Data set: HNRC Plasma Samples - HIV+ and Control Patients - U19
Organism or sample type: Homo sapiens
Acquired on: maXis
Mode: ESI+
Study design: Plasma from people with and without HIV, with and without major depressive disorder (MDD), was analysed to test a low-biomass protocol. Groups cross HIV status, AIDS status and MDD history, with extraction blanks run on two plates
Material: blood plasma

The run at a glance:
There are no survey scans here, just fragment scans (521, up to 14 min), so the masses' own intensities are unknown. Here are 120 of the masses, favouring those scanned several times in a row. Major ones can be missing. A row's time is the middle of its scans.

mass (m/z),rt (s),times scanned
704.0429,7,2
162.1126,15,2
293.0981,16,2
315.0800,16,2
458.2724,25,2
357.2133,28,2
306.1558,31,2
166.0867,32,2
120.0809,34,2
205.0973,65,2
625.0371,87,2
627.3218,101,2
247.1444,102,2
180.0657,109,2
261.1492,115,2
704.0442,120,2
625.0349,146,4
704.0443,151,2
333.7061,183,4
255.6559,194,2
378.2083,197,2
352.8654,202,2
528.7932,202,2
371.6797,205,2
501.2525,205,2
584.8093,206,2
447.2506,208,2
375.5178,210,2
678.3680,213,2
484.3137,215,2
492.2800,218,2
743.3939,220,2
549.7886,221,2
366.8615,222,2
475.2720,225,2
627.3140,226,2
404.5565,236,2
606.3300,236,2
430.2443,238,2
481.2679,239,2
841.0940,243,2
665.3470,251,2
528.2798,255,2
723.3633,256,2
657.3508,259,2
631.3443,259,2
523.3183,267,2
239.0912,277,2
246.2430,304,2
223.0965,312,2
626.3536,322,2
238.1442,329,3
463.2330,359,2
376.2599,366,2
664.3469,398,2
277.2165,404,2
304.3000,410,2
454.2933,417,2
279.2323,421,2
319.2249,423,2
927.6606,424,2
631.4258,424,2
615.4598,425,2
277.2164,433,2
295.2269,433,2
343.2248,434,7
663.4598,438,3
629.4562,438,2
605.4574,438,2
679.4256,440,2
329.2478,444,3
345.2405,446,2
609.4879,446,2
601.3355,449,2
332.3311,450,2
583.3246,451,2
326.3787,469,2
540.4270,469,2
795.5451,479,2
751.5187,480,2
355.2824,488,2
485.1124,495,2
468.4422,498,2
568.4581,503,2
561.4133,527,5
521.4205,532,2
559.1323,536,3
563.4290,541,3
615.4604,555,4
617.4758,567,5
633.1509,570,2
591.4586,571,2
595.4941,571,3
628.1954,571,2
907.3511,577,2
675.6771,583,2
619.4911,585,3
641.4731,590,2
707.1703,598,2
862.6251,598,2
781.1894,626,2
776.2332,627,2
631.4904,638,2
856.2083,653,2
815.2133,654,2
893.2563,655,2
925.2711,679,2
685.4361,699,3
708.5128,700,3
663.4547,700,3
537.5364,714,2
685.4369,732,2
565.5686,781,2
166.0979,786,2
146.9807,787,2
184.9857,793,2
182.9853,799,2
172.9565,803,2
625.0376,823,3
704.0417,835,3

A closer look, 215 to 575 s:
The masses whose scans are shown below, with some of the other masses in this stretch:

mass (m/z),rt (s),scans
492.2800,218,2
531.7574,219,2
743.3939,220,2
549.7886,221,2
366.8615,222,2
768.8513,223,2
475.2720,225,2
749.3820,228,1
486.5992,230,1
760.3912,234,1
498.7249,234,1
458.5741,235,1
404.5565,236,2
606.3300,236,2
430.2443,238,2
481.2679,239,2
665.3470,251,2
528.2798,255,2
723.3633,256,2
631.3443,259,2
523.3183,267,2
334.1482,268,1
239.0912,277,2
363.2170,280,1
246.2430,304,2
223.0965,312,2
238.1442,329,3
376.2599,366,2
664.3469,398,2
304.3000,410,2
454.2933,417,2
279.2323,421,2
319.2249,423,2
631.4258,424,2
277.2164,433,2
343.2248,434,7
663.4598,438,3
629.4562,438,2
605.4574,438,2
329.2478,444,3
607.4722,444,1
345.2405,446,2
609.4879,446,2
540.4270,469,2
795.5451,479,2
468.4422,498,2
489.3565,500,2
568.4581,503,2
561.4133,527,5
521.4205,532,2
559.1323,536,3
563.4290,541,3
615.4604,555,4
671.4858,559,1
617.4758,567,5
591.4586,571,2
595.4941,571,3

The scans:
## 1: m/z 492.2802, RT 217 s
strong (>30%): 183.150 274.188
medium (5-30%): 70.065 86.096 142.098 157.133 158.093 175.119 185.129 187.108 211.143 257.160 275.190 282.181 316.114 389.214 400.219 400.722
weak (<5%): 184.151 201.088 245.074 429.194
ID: By mass alone: 158.093 C6H12N3O2+, 142.098 C6H12N3O+, 86.096 C5H12N+, 70.065 C4H8N+. No formula scored well. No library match.

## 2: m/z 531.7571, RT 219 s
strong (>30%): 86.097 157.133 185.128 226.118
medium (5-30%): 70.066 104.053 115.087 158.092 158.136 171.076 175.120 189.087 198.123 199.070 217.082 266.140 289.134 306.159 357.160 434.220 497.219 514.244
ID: By mass alone: 171.076 C7H11N2O3+, 158.092 C6H12N3O2+, 157.133 C8H17N2O+, 115.087 C5H11N2O+, 86.097 C5H12N+, 70.066 C4H8N+. No formula scored well. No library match.

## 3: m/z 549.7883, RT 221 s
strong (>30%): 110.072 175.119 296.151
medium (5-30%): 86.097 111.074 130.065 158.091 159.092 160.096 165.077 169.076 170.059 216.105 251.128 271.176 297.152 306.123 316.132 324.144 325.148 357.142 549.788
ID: By mass alone: 159.092 C10H11N2+, 130.065 C9H8N+, 110.072 C5H8N3+, 86.097 C5H12N+. No formula scored well. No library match.

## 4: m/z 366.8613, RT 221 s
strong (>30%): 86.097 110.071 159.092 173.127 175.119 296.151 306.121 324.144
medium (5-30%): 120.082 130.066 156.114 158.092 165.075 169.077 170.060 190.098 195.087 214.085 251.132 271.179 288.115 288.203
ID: By mass alone: 159.092 C10H11N2+, 130.066 C9H8N+, 110.071 C5H8N3+, 86.097 C5H12N+. No formula scored well. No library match.

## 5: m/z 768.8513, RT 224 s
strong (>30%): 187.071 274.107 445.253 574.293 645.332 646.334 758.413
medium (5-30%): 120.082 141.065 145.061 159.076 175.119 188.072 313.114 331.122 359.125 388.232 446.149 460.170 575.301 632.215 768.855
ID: By mass alone: 159.076 C6H11N2O3+, 145.061 C5H9N2O3+. No formula scored well. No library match.

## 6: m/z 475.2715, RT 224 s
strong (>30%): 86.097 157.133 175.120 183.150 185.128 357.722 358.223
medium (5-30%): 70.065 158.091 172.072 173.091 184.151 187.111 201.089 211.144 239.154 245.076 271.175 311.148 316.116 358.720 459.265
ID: By mass alone: 157.133 C8H17N2O+, 70.065 C4H8N+. No formula scored well. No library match.

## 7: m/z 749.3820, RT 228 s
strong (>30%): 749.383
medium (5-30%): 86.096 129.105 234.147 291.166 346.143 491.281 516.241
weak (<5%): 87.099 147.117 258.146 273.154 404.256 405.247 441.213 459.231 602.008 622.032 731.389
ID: By mass alone: 147.117 C11H15+, 86.096 C5H12N+. No formula scored well. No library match.

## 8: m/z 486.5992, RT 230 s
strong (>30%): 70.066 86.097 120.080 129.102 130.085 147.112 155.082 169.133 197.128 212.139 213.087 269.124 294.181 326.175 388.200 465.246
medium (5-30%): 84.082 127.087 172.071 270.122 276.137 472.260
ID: By mass alone: 155.082 C7H11N2O2+, 127.087 C6H11N2O+. No formula scored well. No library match.

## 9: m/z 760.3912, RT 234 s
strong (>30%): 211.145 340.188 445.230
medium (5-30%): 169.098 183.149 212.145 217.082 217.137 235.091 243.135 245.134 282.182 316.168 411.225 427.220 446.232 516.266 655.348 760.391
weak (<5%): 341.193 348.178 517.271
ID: Likely formula C33H57N7O11S ([M+H]+, ion C33H58N7O11S+). (p = 0.75). Likely class: Polypeptides.
Peaks:
- 169.098 = C8H13N2O2+
- 183.149 = C10H19N2O+
- 211.145 = C11H19N2O2+
- 217.082 = C8H13N2O5+
- 217.137 = C10H21N2OS+
- 235.091 = C12H15N2OS+
- 282.182 = C14H24N3O3+
- 411.225 = C19H31N4O6+
- 427.220 = C19H31N4O7+
- 445.230 = C19H33N4O8+
- 516.266 = C22H38N5O9+
- 760.391 = C33H58N7O11S+ (precursor)

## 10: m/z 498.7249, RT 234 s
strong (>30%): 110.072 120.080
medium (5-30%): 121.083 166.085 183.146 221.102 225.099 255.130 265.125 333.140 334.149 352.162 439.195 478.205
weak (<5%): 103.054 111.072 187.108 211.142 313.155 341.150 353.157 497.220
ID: By mass alone: 120.080 C8H10N+, 110.072 C5H8N3+. No formula scored well. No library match.

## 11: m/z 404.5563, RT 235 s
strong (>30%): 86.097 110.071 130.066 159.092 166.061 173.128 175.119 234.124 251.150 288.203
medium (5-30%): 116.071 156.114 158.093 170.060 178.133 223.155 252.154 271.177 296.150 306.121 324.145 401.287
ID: By mass alone: 159.092 C10H11N2+, 158.093 C6H12N3O2+, 156.114 C7H14N3O+, 130.066 C9H8N+, 116.071 C5H10NO2+, 110.071 C5H8N3+, 86.097 C5H12N+. No formula scored well. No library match.

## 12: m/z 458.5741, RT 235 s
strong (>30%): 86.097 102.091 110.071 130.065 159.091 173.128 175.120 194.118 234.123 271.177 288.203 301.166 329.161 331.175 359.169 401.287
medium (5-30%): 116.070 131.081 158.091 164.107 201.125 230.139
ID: By mass alone: 173.128 C8H17N2O2+, 164.107 C10H14NO+, 131.081 C5H11N2O2+, 130.065 C9H8N+, 116.070 C5H10NO2+, 110.071 C5H8N3+. No formula scored well. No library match.

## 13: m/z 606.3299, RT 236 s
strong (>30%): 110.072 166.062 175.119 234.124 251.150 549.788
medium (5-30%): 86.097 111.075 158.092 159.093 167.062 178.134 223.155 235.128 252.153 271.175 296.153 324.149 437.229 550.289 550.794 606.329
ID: By mass alone: 158.092 C6H12N3O2+. No formula scored well. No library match.

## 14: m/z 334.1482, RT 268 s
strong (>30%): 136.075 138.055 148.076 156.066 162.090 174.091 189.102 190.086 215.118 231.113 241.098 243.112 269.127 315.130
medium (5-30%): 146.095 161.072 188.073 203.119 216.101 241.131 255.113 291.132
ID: By mass alone: 156.066 C7H10NO3+, 138.055 C7H8NO2+. No formula scored well. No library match.

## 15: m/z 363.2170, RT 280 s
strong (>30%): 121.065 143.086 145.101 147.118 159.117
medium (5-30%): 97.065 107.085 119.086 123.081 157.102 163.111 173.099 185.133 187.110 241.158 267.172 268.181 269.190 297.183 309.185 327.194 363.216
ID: Likely Hydrocortisone, CC12CCC(=O)C=C1CCC1C2C(O)CC2(C)C1CCC2(O)C(=O)CO (C21H30O5, [M+H]+). (p = 0.73).
Peaks:
- 97.065 = C6H9O+
- 107.085 = C8H11+
- 119.086 = C9H11+
- 121.065 = C8H9O+
- 123.081 = C8H11O+
- 143.086 = C11H11+
- 145.101 = C11H13+
- 147.118 = C11H15+
- 157.102 = C12H13+
- 159.117 = C12H15+
- 163.111 = C11H15O+
- 185.133 = C14H17+
- 269.190 = C19H25O+
- 309.185 = C21H25O2+
- 363.216 = C21H31O5+ (precursor)
Structure candidates for C21H30O5 [M+H]+, most likely first:
- Hydrocortisone, CC12CCC(=O)C=C1CCC1C2C(O)CC2(C)C1CCC2(O)C(=O)CO: 0.73
- CC12CCC(=O)C=C1CCC1(O)C2CCC2(C)C1CCC2(O)C(=O)CO: 0.04
- something else: 0.23

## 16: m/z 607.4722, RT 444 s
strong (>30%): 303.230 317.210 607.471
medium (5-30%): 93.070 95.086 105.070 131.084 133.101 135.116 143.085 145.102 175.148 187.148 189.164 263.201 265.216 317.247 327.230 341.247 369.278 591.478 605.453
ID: Tentative composition C40H63O4+. (p = 0.83).
Peaks:
- 93.070 = C7H9+
- 95.086 = C7H11+
- 105.070 = C8H9+
- 133.101 = C10H13+
- 143.085 = C11H11+
- 145.102 = C11H13+
- 175.148 = C13H19+
- 187.148 = C14H19+
- 189.164 = C14H21+
- 263.201 = C17H27O2+
- 265.216 = C17H29O2+
- 317.247 = C21H33O2+
- 341.247 = C23H33O2+
- 369.278 = C25H37O2+
- 607.471 = C40H63O4+ (precursor)

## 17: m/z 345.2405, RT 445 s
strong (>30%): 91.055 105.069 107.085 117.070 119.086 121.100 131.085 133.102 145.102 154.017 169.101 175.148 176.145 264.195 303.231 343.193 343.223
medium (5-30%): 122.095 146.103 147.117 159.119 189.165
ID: By mass alone: 169.101 C13H13+, 147.117 C11H15+, 145.102 C11H13+, 133.102 C10H13+, 131.085 C10H11+, 119.086 C9H11+, 117.070 C9H9+, 91.055 C7H7+. No formula scored well. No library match.

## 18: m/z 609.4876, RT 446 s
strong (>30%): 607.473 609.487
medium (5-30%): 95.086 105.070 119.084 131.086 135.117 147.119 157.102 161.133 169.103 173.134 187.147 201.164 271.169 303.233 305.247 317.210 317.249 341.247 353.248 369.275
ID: Tentative composition C40H65O4+.

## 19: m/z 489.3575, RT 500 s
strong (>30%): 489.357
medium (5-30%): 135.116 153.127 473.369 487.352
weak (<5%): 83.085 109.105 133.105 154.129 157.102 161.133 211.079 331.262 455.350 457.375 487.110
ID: Tentative composition C30H49O5+.

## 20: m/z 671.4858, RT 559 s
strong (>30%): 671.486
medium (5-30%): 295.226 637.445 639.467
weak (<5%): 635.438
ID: Tentative composition C39H68NaO7+.

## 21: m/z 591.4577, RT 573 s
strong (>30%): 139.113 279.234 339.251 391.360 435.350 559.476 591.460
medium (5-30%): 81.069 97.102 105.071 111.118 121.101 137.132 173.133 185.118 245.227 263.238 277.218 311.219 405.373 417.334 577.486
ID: By mass alone: 173.133 C13H17+, 121.101 C9H13+. No formula scored well. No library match.

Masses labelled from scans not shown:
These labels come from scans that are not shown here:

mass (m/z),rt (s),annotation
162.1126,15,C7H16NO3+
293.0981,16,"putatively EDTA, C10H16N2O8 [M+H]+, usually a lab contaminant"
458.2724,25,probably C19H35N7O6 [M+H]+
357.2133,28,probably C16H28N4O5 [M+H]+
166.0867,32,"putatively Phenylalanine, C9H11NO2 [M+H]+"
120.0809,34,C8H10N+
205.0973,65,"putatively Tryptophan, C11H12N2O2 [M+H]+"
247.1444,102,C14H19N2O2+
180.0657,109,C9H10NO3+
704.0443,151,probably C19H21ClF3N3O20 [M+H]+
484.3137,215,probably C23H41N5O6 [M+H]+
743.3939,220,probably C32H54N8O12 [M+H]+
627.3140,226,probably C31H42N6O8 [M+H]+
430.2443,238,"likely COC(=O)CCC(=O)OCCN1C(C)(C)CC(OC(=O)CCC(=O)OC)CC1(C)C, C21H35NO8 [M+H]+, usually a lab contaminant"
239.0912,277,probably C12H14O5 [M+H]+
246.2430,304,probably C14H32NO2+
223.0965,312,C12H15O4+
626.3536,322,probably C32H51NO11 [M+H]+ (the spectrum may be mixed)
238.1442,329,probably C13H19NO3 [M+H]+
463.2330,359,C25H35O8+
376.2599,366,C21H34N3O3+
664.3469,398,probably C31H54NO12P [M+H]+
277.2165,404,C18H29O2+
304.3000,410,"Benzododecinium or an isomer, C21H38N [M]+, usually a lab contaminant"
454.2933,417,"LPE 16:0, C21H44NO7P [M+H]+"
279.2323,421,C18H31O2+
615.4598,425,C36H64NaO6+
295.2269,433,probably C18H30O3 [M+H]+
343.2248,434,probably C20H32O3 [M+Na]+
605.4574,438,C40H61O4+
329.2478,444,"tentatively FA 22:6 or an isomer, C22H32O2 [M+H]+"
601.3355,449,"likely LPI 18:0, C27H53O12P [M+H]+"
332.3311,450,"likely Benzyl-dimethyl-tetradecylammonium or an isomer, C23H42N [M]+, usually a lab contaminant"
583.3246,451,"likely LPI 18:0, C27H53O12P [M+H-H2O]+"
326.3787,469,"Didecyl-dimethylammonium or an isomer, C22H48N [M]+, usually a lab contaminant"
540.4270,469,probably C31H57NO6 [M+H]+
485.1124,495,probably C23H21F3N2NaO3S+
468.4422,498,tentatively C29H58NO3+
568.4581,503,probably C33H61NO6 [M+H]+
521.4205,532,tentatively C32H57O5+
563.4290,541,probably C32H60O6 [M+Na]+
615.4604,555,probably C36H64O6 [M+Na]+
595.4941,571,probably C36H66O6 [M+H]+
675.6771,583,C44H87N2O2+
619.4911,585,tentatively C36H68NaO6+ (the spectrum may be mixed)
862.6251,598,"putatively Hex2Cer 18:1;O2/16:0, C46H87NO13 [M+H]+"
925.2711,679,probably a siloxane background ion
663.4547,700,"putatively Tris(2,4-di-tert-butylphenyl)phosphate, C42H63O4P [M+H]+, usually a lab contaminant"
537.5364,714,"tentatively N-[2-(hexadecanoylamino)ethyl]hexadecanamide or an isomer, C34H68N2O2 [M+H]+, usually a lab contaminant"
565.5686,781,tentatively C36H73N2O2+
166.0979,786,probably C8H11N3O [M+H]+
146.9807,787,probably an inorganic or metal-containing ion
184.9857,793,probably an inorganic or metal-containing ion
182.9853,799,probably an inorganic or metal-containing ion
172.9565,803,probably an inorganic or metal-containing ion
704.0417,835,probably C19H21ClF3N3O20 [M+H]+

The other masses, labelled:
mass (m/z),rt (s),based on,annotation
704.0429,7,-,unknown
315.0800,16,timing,"probably [M+Na]+ of the molecule that gives 293.0981 (putatively EDTA), usually a lab contaminant"
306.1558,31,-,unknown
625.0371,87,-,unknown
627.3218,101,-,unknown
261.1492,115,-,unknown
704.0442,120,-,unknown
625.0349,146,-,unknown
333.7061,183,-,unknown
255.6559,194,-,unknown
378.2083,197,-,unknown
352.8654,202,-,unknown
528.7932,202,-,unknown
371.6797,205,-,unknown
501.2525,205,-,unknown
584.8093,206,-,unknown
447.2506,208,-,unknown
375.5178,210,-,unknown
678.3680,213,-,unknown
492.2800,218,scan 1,unknown
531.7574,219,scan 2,unknown
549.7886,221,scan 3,unknown
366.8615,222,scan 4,unknown
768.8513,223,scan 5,unknown
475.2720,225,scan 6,unknown
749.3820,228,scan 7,unknown
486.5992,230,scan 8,unknown
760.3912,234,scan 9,probably C33H57N7O11S [M+H]+
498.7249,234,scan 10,unknown
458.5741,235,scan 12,unknown
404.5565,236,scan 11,unknown
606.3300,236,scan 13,unknown
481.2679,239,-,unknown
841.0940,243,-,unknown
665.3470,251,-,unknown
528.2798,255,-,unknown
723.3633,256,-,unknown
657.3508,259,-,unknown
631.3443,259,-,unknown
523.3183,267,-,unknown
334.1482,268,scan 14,unknown
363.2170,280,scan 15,"likely Hydrocortisone, C21H30O5 [M+H]+"
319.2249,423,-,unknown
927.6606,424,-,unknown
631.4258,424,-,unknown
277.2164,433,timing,probably [M+H-H2O]+ of the molecule that gives 295.2269 (C18H30O3)
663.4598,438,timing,probably [2M+Na]+ of the molecule that gives 343.2248 (C20H32O3)
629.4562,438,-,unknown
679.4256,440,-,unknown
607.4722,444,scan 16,tentatively C40H63O4+
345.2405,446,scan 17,unknown
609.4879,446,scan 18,tentatively C40H65O4+
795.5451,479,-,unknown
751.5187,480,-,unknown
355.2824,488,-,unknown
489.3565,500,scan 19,tentatively C30H49O5+
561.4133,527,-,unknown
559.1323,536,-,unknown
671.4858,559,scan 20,tentatively C39H68NaO7+
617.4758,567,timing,probably [M+Na]+ of the molecule that gives 595.4941 (C36H66O6)
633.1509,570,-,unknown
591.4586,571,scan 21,unknown
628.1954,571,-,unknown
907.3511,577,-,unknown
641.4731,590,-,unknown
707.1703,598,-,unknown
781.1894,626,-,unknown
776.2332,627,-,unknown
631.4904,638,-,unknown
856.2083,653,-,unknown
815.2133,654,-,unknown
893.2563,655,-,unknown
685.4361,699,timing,"probably [M+Na]+ of the molecule that gives 663.4547 (putatively Tris(2,4-di-tert-butylphenyl)phosphate), usually a lab contaminant"
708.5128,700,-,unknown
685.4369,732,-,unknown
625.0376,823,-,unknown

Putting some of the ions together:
- At 16 s, 2 masses probably come from one molecule, putatively EDTA (C10H16N2O8), usually a lab contaminant: 293.0981 [M+H]+ and 315.0800 [M+Na]+.
- At 433 s, 2 masses probably come from one molecule, C18H30O3: 295.2269 [M+H]+ and 277.2164 [M+H-H2O]+.
- At 434 s, 2 masses probably come from one molecule, C20H32O3: 343.2248 [M+Na]+ and 663.4598 [2M+Na]+.
- At 571 s, 2 masses probably come from one molecule, C36H66O6: 595.4941 [M+H]+ and 617.4758 [M+Na]+.
- At 700 s, 2 masses probably come from one molecule, putatively Tris(2,4-di-tert-butylphenyl)phosphate (C42H63O4P), usually a lab contaminant: 663.4547 [M+H]+ and 685.4361 [M+Na]+.